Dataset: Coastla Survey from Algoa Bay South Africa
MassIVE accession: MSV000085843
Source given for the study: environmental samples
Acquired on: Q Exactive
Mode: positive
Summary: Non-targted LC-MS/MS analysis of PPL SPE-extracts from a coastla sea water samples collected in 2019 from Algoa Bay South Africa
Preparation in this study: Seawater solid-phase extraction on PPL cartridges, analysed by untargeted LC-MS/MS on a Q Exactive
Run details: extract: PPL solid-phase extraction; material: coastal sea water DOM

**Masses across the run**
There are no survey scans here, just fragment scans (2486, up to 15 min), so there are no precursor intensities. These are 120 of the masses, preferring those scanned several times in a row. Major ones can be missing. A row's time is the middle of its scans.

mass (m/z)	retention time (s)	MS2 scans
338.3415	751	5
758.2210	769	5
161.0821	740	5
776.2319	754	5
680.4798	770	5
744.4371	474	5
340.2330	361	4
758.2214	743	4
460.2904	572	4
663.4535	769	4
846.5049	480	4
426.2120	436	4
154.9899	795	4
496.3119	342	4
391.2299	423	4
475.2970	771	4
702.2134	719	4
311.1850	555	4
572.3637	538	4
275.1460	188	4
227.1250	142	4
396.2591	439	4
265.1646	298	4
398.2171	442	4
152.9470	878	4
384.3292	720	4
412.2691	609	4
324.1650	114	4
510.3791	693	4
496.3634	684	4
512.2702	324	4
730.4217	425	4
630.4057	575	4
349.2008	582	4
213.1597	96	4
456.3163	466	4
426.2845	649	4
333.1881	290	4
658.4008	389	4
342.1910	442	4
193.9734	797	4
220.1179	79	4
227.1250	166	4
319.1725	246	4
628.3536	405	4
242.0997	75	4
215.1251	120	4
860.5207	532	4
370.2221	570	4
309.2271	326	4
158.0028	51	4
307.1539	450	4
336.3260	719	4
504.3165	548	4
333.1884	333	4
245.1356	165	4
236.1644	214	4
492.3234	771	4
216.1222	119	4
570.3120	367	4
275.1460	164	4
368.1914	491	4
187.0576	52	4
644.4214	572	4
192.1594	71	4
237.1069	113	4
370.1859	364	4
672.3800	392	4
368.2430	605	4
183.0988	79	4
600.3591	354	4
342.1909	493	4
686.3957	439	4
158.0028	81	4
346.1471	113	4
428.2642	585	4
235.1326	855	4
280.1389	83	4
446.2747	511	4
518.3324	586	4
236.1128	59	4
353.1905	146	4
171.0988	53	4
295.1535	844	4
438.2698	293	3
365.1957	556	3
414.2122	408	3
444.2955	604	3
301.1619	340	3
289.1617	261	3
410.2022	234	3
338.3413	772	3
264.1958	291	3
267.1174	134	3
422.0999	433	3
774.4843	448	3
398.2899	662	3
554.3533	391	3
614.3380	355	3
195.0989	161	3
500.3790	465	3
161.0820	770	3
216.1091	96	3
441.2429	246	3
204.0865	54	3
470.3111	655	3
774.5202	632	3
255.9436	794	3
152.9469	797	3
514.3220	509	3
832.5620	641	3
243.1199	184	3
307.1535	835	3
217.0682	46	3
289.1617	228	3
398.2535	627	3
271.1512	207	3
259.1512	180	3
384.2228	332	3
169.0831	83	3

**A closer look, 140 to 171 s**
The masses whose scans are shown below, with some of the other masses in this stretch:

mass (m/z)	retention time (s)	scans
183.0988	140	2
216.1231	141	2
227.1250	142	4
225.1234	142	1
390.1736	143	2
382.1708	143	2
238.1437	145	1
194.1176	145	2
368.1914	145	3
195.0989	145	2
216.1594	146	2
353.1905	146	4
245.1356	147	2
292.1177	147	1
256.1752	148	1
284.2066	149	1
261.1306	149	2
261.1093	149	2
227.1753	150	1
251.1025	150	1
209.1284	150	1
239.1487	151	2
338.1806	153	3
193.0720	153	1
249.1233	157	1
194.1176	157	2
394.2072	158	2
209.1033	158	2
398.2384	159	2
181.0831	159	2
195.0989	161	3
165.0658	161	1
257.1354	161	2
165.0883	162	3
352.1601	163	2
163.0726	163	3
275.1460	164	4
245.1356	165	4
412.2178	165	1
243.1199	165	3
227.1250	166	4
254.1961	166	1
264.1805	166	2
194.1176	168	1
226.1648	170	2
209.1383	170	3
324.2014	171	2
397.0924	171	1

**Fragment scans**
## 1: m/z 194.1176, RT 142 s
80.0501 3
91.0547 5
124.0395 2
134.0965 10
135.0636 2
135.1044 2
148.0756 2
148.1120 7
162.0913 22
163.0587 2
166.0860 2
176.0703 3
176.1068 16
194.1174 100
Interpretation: Composition C11H16NO2+; not identified further.
Peak formulas, by exact mass:
  80.0501 C5H6N+
  91.0547 C7H7+
  124.0395 C6H6NO2+ loss of C5H10
  134.0965 C9H12N+ loss of C2H4O2
  148.0756 C9H10NO+ loss of C2H6O
  148.1120 C10H14N+ loss of CH2O2
  162.0913 C10H12NO+ loss of CH4O
  166.0860 C9H12NO2+ loss of C2H4
  176.1068 C11H14NO+ loss of H2O
  194.1174 C11H16NO2+ precursor

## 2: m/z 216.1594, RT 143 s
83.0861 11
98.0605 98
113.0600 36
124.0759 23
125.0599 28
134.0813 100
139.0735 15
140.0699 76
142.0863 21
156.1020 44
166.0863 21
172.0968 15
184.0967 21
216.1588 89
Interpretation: Ion C11H22NO3+, likely [M+H]+ of C11H21NO3; structure open.
Peak formulas, by exact mass:
  83.0861 C6H11+
  98.0605 C5H8NO+
  113.0600 C6H9O2+
  134.0813 C5H12NO3+ loss of C6H10
  142.0863 C7H12NO2+ loss of C4H10O
  156.1020 C8H14NO2+ loss of C3H8O
  172.0968 C8H14NO3+ loss of C3H8
  216.1588 C11H22NO3+ precursor

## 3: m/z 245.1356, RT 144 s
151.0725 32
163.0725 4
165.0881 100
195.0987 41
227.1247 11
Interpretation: Ion C8H17N6O3+, likely [M+H]+ of C8H16N6O3; structure open.
Peak formulas, by exact mass:
  163.0725 C6H7N6+
  165.0881 C6H9N6+
  195.0987 C7H11N6O+
  227.1247 C8H15N6O2+ loss of H2O

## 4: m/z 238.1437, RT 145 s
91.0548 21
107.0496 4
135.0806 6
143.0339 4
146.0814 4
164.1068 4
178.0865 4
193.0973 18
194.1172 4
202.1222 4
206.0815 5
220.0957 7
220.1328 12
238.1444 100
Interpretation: Ion C13H20NO3+, likely [M+H]+ of C13H19NO3; structure open.
Peak formulas, by exact mass:
  91.0548 C7H7+
  107.0496 C7H7O+
  135.0806 C9H11O+
  146.0814 C6H12NO3+ loss of C7H8
  164.1068 C10H14NO+ loss of C3H6O2
  178.0865 C10H12NO2+ loss of C3H8O
  194.1172 C11H16NO2+ loss of C2H4O
  202.1222 C13H16NO+ loss of 2 H2O
  220.1328 C13H18NO2+ loss of H2O
  238.1444 C13H20NO3+ precursor

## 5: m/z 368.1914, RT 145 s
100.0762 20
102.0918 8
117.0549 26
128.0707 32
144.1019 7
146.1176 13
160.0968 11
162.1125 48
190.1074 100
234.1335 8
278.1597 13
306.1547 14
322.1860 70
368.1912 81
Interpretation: Ion C15H30NO9+, likely [M+H]+ of C15H29NO9; structure open. Class: Carboxylic acids and derivatives.
Peak formulas, by exact mass:
  100.0762 C5H10NO+
  102.0918 C5H12NO+
  117.0549 C5H9O3+
  128.0707 C6H10NO2+
  144.1019 C7H14NO2+
  146.1176 C7H16NO2+
  160.0968 C7H14NO3+
  162.1125 C7H16NO3+
  190.1074 C8H16NO4+
  234.1335 C10H20NO5+
  278.1597 C12H24NO6+ loss of C3H6O3
  306.1547 C13H24NO7+ loss of C2H6O2
  322.1860 C14H28NO7+ loss of CH2O2
  368.1912 C15H30NO9+ precursor

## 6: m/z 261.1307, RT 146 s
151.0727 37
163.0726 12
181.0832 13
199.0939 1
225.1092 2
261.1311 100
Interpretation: Ion C10H22NaO6+, likely [M+Na]+ of C10H22O6; structure open. Another ion of the same compound would help confirm this.
Peak formulas, by exact mass:
  199.0939 C8H16NaO4+ loss of C2H6O2
  261.1311 C10H22NaO6+ precursor

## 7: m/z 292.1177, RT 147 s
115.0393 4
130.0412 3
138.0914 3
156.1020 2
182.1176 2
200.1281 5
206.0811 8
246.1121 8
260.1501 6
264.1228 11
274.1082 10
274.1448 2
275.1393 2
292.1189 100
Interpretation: Composition C15H18NO5+; not identified further.
Peak formulas, by exact mass:
  115.0393 C5H7O3+
  130.0412 C9H6O+•
  138.0914 C8H12NO+
  156.1020 C8H14NO2+
  206.0811 C11H12NO3+ loss of C4H6O2
  246.1121 C14H16NO3+ loss of CH2O2
  264.1228 C14H18NO4+ loss of CO
  274.1082 C15H16NO4+ loss of H2O
  292.1189 C15H18NO5+ precursor

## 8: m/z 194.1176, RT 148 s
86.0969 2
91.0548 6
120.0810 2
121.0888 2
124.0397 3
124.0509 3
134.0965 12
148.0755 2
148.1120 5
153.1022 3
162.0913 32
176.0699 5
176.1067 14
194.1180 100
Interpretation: Composition C11H16NO2+; not identified further.
Peak formulas, by exact mass:
  86.0969 C5H12N+
  91.0548 C7H7+
  120.0810 C8H10N+ loss of C3H6O2
  124.0397 C6H6NO2+ loss of C5H10
  134.0965 C9H12N+ loss of C2H4O2
  148.0755 C9H10NO+ loss of C2H6O
  148.1120 C10H14N+ loss of CH2O2
  162.0913 C10H12NO+ loss of CH4O
  176.1067 C11H14NO+ loss of H2O
  194.1180 C11H16NO2+ precursor

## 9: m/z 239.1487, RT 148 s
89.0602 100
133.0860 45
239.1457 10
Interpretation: Elutes with scan 6, and the two masses fit one molecule, C10H22O6, as [M+Na]+ there and [M+H]+ here. So this ion is probably C10H23O6+.
Peak formulas, by exact mass:
  89.0602 C4H9O2+
  133.0860 C6H13O3+

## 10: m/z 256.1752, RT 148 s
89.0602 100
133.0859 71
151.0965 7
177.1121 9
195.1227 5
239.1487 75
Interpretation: Comes out with scan 6, and the two masses fit one molecule, C10H22O6, as [M+Na]+ there and [M+NH4]+ here. C10H22O6, seen as [M+NH4]+; assigned to pentaethylene glycol, OCCOCCOCCOCCOCCO. Class: Organooxygen compounds.
Peak formulas, by exact mass:
  89.0602 C4H9O2+ (piece *CCOCCO)
  133.0859 C6H13O3+ (piece *CCOCCOCCO)
  151.0965 C6H15O4+ (piece *OCCOCCOCCO)
  177.1121 C8H17O4+ (piece *CCOCCOCCOCCO)
  195.1227 C8H19O5+ (piece *OCCOCCOCCOCCO)
  239.1487 C10H23O6+ loss of NH3
Structure candidates for C10H22O6 [M+NH4]+, most likely first:
  pentaethylene glycol, OCCOCCOCCOCCOCCO 0.91
  not listed 0.09

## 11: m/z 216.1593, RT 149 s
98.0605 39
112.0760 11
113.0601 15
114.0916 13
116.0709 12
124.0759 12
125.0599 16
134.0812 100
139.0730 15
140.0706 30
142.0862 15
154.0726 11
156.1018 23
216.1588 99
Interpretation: Ion C11H22NO3+, likely [M+H]+ of C11H21NO3; structure open.
Peak formulas, by exact mass:
  98.0605 C5H8NO+
  112.0760 C6H10NO+
  113.0601 C6H9O2+
  114.0916 C6H12NO+
  116.0709 C5H10NO2+
  134.0812 C5H12NO3+ loss of C6H10
  142.0862 C7H12NO2+ loss of C4H10O
  156.1018 C8H14NO2+ loss of C3H8O
  216.1588 C11H22NO3+ precursor

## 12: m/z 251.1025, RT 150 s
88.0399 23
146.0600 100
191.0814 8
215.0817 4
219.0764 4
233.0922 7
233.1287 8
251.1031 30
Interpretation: Ion C12H15N2O4+, likely [M+H]+ of C12H14N2O4; structure open.
Peak formulas, by exact mass:
  88.0399 C3H6NO2+
  146.0600 C9H8NO+
  191.0814 C10H11N2O2+ loss of C2H4O2
  215.0817 C12H11N2O2+ loss of 2 H2O
  219.0764 C11H11N2O3+ loss of CH4O
  233.0922 C12H13N2O3+ loss of H2O
  251.1031 C12H15N2O4+ precursor
Structure candidates for C12H14N2O4 [M+H]+, most likely first:
  COC(=O)C(N)CC1(O)C(=O)Nc2ccccc21 (in silico) 0.10
  not listed 0.90

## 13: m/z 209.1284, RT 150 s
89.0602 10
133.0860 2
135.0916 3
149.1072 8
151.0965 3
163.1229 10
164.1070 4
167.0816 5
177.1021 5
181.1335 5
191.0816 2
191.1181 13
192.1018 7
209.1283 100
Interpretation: Composition C11H17N2O2+; not identified further.
Peak formulas, by exact mass:
  135.0916 C8H11N2+ loss of C3H6O2
  149.1072 C9H13N2+ loss of C2H4O2
  163.1229 C10H15N2+ loss of CH2O2
  164.1070 C10H14NO+ loss of CH3NO
  167.0816 C8H11N2O2+ loss of C3H6
  177.1021 C10H13N2O+ loss of CH4O
  181.1335 C10H17N2O+ loss of CO
  191.1181 C11H15N2O+ loss of H2O
  192.1018 C11H14NO2+ loss of NH3
  209.1283 C11H17N2O2+ precursor

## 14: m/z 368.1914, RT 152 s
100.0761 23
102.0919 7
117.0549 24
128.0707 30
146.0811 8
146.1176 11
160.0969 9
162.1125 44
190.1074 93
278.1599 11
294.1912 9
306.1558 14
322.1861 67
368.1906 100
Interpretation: Composition C15H30NO9+; not identified further.
Peak formulas, by exact mass:
  100.0761 C5H10NO+
  102.0919 C5H12NO+
  117.0549 C5H9O3+
  128.0707 C6H10NO2+
  146.0811 C6H12NO3+
  146.1176 C7H16NO2+
  160.0969 C7H14NO3+
  162.1125 C7H16NO3+
  190.1074 C8H16NO4+
  278.1599 C12H24NO6+ loss of C3H6O3
  294.1912 C13H28NO6+ loss of C2H2O3
  306.1558 C13H24NO7+ loss of C2H6O2
  322.1861 C14H28NO7+ loss of CH2O2
  368.1906 C15H30NO9+ precursor

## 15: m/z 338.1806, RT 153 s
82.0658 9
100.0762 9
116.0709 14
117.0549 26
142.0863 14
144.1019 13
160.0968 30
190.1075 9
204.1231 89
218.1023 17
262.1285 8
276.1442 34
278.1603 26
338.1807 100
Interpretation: Composition C14H28NO8+; not identified further. Class: Carboxylic acids and derivatives.
Peak formulas, by exact mass:
  82.0658 C5H8N+
  100.0762 C5H10NO+
  116.0709 C5H10NO2+
  117.0549 C5H9O3+
  142.0863 C7H12NO2+
  144.1019 C7H14NO2+
  160.0968 C7H14NO3+
  190.1075 C8H16NO4+
  204.1231 C9H18NO4+
  218.1023 C9H16NO5+
  262.1285 C11H20NO6+ loss of C3H8O2
  276.1442 C12H22NO6+ loss of C2H6O2
  278.1603 C12H24NO6+ loss of C2H4O2
  338.1807 C14H28NO8+ precursor

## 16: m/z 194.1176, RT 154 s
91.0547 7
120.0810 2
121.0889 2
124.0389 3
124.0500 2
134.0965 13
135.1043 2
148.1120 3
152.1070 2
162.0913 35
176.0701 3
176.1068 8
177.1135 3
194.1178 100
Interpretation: Ion C11H16NO2+, likely [M+H]+ of C11H15NO2; structure open.
Peak formulas, by exact mass:
  91.0547 C7H7+
  120.0810 C8H10N+ loss of C3H6O2
  124.0389 C6H6NO2+ loss of C5H10
  134.0965 C9H12N+ loss of C2H4O2
  148.1120 C10H14N+ loss of CH2O2
  152.1070 C9H14NO+ loss of C2H2O
  162.0913 C10H12NO+ loss of CH4O
  176.1068 C11H14NO+ loss of H2O
  194.1178 C11H16NO2+ precursor

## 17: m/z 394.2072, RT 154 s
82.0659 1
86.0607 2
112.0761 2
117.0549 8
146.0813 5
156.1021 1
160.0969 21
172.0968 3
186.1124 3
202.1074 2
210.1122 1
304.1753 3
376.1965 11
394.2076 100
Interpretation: Ion formula probably C17H32NO9+. Another ion of the same compound would help confirm this.
Peak formulas, by exact mass:
  82.0659 C5H8N+
  86.0607 C4H8NO+
  112.0761 C6H10NO+
  117.0549 C5H9O3+
  146.0813 C6H12NO3+
  156.1021 C8H14NO2+
  160.0969 C7H14NO3+
  172.0968 C8H14NO3+
  186.1124 C9H16NO3+
  202.1074 C9H16NO4+
  210.1122 C11H16NO3+
  304.1753 C14H26NO6+ loss of C3H6O3
  376.1965 C17H30NO8+ loss of H2O
  394.2076 C17H32NO9+ precursor

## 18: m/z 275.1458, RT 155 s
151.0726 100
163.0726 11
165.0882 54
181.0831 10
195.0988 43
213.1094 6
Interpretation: Ion formula probably C9H19N6O4+.
Peak formulas, by exact mass:
  181.0831 C6H9N6O+
  195.0988 C7H11N6O+
  213.1094 C7H13N6O2+ loss of C2H6O2
Structure candidates for C9H18N6O4 [M+H]+, most likely first:
  COCN(CO)c1nc(N)nc(N(CO)COC)n1 (in silico) 0.09
  COCN(COC)c1nc(N)nc(N(CO)CO)n1 0.07
  COCNc1nc(NCOC)nc(N(CO)CO)n1 0.04
  not listed 0.80

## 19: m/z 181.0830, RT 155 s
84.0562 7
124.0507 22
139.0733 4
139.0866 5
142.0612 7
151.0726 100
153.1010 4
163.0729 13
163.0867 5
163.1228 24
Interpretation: Mass differences fit H2O to 163.0729, CH2O to 151.0726. Tentative formulas, best first: C6H9N6O+, score 0.85. Top candidate: [M+H]+ of C6H8N6O. If C6H9N6O+: peaks explained: 163.0729 C6H7N6+, 124.0507 C5H6N3O+, 84.0562 C3H6N3+.

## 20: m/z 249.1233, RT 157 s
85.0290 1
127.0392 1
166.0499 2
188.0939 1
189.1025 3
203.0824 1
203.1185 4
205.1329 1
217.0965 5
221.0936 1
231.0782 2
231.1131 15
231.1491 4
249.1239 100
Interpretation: Composition C13H17N2O3+; not identified further.
Peak formulas, by exact mass:
  85.0290 C4H5O2+
  127.0392 C6H7O3+
  166.0499 C8H8NO3+ loss of C5H9N
  189.1025 C11H13N2O+ loss of C2H4O2
  203.0824 C11H11N2O2+ loss of C2H6O
  203.1185 C12H15N2O+ loss of CH2O2
  231.1131 C13H15N2O2+ loss of H2O
  249.1239 C13H17N2O3+ precursor

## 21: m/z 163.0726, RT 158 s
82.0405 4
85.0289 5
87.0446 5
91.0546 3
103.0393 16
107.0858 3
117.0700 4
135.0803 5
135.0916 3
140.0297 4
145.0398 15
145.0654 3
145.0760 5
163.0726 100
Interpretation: By mass alone: 107.0858 C8H11+, 103.0393 C4H7O3+, 91.0546 C7H7+, 87.0446 C4H7O2+, 85.0289 C4H5O2+, 82.0405 C3H4N3+. Often a marker: 91.0546 (benzyl or tropylium); isomers are possible.

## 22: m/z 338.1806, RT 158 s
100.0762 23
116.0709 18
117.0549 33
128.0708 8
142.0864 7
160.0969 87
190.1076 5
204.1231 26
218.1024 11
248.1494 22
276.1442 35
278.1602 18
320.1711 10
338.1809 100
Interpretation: Ion C14H28NO8+, likely [M+H]+ of C14H27NO8; structure open. Class: Carboxylic acids and derivatives.
Peak formulas, by exact mass:
  100.0762 C5H10NO+
  116.0709 C5H10NO2+
  117.0549 C5H9O3+
  128.0708 C6H10NO2+
  142.0864 C7H12NO2+
  160.0969 C7H14NO3+
  190.1076 C8H16NO4+
  204.1231 C9H18NO4+
  218.1024 C9H16NO5+
  248.1494 C11H22NO5+ loss of C3H6O3
  276.1442 C12H22NO6+ loss of C2H6O2
  278.1602 C12H24NO6+ loss of C2H4O2
  320.1711 C14H26NO7+ loss of H2O
  338.1809 C14H28NO8+ precursor

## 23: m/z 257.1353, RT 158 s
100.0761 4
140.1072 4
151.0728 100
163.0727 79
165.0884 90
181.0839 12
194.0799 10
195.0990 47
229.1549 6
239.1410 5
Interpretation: Ion formula probably C9H17N6O3+.
Peak formulas, by exact mass:
  100.0761 C5H10NO+
  163.0727 C6H7N6+
  165.0884 C6H9N6+ loss of C3H8O3
  181.0839 C6H9N6O+ loss of C3H8O2
  195.0990 C7H11N6O+ loss of C2H6O2
Structure candidates for C9H16N6O3 [M+H]+, most likely first:
  COCNc1nc(NCC=O)nc(NCOC)n1 0.11
  N-[4,6-bis(methoxymethylamino)-1,3,5-triazin-2-yl]acetamide, COCNc1nc(NCOC)nc(NC(C)=O)n1 0.05
  not listed 0.84

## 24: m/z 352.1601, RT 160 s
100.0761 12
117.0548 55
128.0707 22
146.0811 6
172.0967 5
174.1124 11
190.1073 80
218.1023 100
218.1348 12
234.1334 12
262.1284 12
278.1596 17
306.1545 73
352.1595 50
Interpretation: Composition C14H26NO9+; not identified further. Class: Carboxylic acids and derivatives.
Peak formulas, by exact mass:
  100.0761 C5H10NO+
  117.0548 C5H9O3+
  128.0707 C6H10NO2+
  146.0811 C6H12NO3+
  172.0967 C8H14NO3+
  174.1124 C8H16NO3+
  190.1073 C8H16NO4+
  218.1023 C9H16NO5+
  234.1334 C10H20NO5+
  262.1284 C11H20NO6+ loss of C3H6O3
  278.1596 C12H24NO6+ loss of C2H2O3
  306.1545 C13H24NO7+ loss of CH2O2
  352.1595 C14H26NO9+ precursor

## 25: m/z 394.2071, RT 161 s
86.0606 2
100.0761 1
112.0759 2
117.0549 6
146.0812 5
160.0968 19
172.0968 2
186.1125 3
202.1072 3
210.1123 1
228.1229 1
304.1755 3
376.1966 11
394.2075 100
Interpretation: Composition C17H32NO9+; not identified further. Another ion of the same compound would help confirm this.
Peak formulas, by exact mass:
  86.0606 C4H8NO+
  100.0761 C5H10NO+
  112.0759 C6H10NO+
  117.0549 C5H9O3+
  146.0812 C6H12NO3+
  160.0968 C7H14NO3+
  172.0968 C8H14NO3+
  186.1125 C9H16NO3+
  202.1072 C9H16NO4+
  210.1123 C11H16NO3+
  228.1229 C11H18NO4+
  304.1755 C14H26NO6+ loss of C3H6O3
  376.1966 C17H30NO8+ loss of H2O
  394.2075 C17H32NO9+ precursor

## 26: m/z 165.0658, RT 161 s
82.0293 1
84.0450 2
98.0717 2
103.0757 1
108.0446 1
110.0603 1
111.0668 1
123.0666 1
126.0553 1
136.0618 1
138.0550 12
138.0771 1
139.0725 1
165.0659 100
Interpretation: [M+H]+ of C8H8N2O2, probably ricinine, COc1ccn(C)c(=O)c1C#N.
Peak formulas, by exact mass:
  82.0293 C4H4NO+ loss of C4H5NO
  84.0450 C4H6NO+ loss of C4H3NO
  108.0446 C6H6NO+ loss of C2H3NO
  110.0603 C6H8NO+ loss of C2HNO
  126.0553 C6H8NO2+ loss of C2HN
  138.0550 C7H8NO2+ loss of HCN
  165.0659 C8H9N2O2+ precursor
Structure candidates for C8H8N2O2 [M+H]+, most likely first:
  ricinine, COc1ccn(C)c(=O)c1C#N 0.80
  not listed 0.20

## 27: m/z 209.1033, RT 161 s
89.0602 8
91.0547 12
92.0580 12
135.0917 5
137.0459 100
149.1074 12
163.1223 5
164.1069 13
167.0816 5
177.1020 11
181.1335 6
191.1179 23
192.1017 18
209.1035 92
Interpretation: Ion formula probably C9H13N4O2+.
Peak formulas, by exact mass:
  91.0547 C7H7+
  135.0917 C8H11N2+ loss of CH2N2O2
  137.0459 C5H5N4O+ loss of C4H8O
  167.0816 C8H11N2O2+ loss of CH2N2
  192.1017 C9H12N4O+•
  209.1035 C9H13N4O2+ precursor

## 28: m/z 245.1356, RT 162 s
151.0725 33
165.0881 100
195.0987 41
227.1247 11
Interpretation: Ion C8H17N6O3+, likely [M+H]+ of C8H16N6O3; structure open.
Peak formulas, by exact mass:
  165.0881 C6H9N6+
  195.0987 C7H11N6O+
  227.1247 C8H15N6O2+ loss of H2O

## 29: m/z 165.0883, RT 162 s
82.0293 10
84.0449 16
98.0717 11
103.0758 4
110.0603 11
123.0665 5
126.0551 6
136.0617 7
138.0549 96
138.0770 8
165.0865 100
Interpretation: Composition C6H9N6+; not identified further. A better scan would help confirm this.

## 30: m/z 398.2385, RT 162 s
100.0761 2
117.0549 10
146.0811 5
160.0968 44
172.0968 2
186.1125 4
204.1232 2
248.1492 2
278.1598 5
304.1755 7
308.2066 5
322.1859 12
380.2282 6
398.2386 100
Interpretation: Ion formula probably C17H36NO9+.
Peak formulas, by exact mass:
  100.0761 C5H10NO+
  117.0549 C5H9O3+
  146.0811 C6H12NO3+
  160.0968 C7H14NO3+
  172.0968 C8H14NO3+
  186.1125 C9H16NO3+
  204.1232 C9H18NO4+
  248.1492 C11H22NO5+
  278.1598 C12H24NO6+
  304.1755 C14H26NO6+
  308.2066 C14H30NO6+ loss of C3H6O3
  322.1859 C14H28NO7+ loss of C3H8O2
  380.2282 C17H34NO8+ loss of H2O
  398.2386 C17H36NO9+ precursor

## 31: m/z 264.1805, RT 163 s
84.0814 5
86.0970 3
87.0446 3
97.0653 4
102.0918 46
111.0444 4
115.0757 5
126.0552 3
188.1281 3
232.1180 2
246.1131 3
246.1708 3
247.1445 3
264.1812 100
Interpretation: Composition C12H26NO5+; not identified further.
Peak formulas, by exact mass:
  84.0814 C5H10N+
  86.0970 C5H12N+
  87.0446 C4H7O2+
  97.0653 C6H9O+
  102.0918 C5H12NO+
  111.0444 C6H7O2+
  115.0757 C6H11O2+
  126.0552 C6H8NO2+
  188.1281 C9H18NO3+ loss of C3H8O2
  246.1708 C12H24NO4+ loss of H2O
  264.1812 C12H26NO5+ precursor

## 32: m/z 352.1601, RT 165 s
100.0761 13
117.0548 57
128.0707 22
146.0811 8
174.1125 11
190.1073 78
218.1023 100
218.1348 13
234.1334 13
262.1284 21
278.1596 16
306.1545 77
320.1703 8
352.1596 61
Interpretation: Composition C14H26NO9+; not identified further. Class: Carboxylic acids and derivatives.
Peak formulas, by exact mass:
  100.0761 C5H10NO+
  117.0548 C5H9O3+
  128.0707 C6H10NO2+
  146.0811 C6H12NO3+
  174.1125 C8H16NO3+
  190.1073 C8H16NO4+
  218.1023 C9H16NO5+
  234.1334 C10H20NO5+
  262.1284 C11H20NO6+ loss of C3H6O3
  278.1596 C12H24NO6+ loss of C2H2O3
  306.1545 C13H24NO7+ loss of CH2O2
  352.1596 C14H26NO9+ precursor

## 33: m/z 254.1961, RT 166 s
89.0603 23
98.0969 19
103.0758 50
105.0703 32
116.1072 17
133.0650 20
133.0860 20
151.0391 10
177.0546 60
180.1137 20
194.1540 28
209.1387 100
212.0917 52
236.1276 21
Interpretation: Ion C11H28NO5+, likely [M+NH4]+ of C11H24O5; structure open. A better scan would help confirm this.
Peak formulas, by exact mass:
  89.0603 C4H9O2+
  103.0758 C5H11O2+
  105.0703 C8H9+
  133.0860 C6H13O3+
  209.1387 C9H21O5+ loss of C2H7N

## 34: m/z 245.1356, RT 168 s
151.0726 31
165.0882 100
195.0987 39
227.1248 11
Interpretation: Ion C8H17N6O3+, likely [M+H]+ of C8H16N6O3; structure open.
Peak formulas, by exact mass:
  165.0882 C6H9N6+
  195.0987 C7H11N6O+
  227.1248 C8H15N6O2+ loss of H2O

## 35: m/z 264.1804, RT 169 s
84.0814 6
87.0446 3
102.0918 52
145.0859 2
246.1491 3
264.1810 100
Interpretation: Composition C12H26NO5+; not identified further.
Peak formulas, by exact mass:
  84.0814 C5H10N+
  87.0446 C4H7O2+
  102.0918 C5H12NO+
  145.0859 C7H13O3+
  264.1810 C12H26NO5+ precursor

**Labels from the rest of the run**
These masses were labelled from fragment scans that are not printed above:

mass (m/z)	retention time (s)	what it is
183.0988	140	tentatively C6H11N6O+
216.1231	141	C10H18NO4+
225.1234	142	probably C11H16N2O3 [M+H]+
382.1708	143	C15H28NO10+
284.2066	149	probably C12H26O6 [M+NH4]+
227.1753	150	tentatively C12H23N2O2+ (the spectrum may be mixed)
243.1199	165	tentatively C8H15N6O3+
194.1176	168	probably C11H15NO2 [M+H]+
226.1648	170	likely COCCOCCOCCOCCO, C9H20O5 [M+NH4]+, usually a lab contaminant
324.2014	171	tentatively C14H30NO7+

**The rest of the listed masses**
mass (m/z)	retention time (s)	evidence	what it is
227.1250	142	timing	probably [M+H-H2O]+ of the molecule that gives 245.1356 (C8H16N6O3)
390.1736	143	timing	probably [M+Na]+ of the molecule that gives 368.1914 (C15H29NO9)
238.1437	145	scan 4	probably C13H19NO3 [M+H]+
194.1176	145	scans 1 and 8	C11H16NO2+
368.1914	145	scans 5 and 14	probably C15H29NO9 [M+H]+
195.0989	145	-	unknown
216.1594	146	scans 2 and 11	probably C11H21NO3 [M+H]+
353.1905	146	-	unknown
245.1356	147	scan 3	probably C8H16N6O3 [M+H]+
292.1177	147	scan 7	C15H18NO5+
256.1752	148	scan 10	pentaethylene glycol, C10H22O6 [M+NH4]+, usually a lab contaminant
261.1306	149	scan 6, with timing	probably [M+Na]+ of the molecule that gives 256.1752 (pentaethylene glycol), usually a lab contaminant
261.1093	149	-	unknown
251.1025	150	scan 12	probably C12H14N2O4 [M+H]+
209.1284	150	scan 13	C11H17N2O2+
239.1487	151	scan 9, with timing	probably [M+H]+ of the molecule that gives 256.1752 (pentaethylene glycol), usually a lab contaminant
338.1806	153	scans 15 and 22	probably C14H27NO8 [M+H]+
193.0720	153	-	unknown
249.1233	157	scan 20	C13H17N2O3+
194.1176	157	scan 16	probably C11H15NO2 [M+H]+
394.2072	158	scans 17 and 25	tentatively C17H32NO9+
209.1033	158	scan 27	tentatively C9H13N4O2+
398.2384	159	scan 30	tentatively C17H36NO9+
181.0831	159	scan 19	unknown
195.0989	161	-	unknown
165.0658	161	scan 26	likely ricinine, C8H8N2O2 [M+H]+
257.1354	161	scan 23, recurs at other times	tentatively C9H17N6O3+ (perhaps background, or a peak's tail)
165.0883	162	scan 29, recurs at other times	probably C6H9N6+ (perhaps background, or a peak's tail)
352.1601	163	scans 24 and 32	C14H26NO9+, in a PEG-type series, so probably a contaminant
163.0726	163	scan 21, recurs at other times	unknown (perhaps background, or a peak's tail)
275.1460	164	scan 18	tentatively C9H19N6O4+
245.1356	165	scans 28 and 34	probably C8H16N6O3 [M+H]+
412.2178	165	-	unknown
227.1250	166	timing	probably [M+H-H2O]+ of the molecule that gives 245.1356 (C8H16N6O3)
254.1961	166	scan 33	probably C11H24O5 [M+NH4]+
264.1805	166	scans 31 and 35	C12H26NO5+
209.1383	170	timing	probably [M+H]+ of the molecule that gives 226.1648 (likely COCCOCCOCCOCCO), usually a lab contaminant
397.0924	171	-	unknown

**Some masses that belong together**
- At 145 s, 2 masses probably come from one molecule, C15H29NO9: 368.1914 [M+H]+ and 390.1736 [M+Na]+.
- At 147 s, 2 masses probably come from one molecule, C8H16N6O3: 245.1356 [M+H]+ and 227.1250 [M+H-H2O]+.
- At 148 s, 3 masses probably come from one molecule, pentaethylene glycol (C10H22O6), usually a lab contaminant: 256.1752 [M+NH4]+, 239.1487 [M+H]+ and 261.1306 [M+Na]+.
- At 165 s, 2 masses probably come from one molecule, C8H16N6O3: 245.1356 [M+H]+ and 227.1250 [M+H-H2O]+.
- At 170 s, 2 masses probably come from one molecule, likely COCCOCCOCCOCCO (C9H20O5), usually a lab contaminant: 226.1648 [M+NH4]+ and 209.1383 [M+H]+.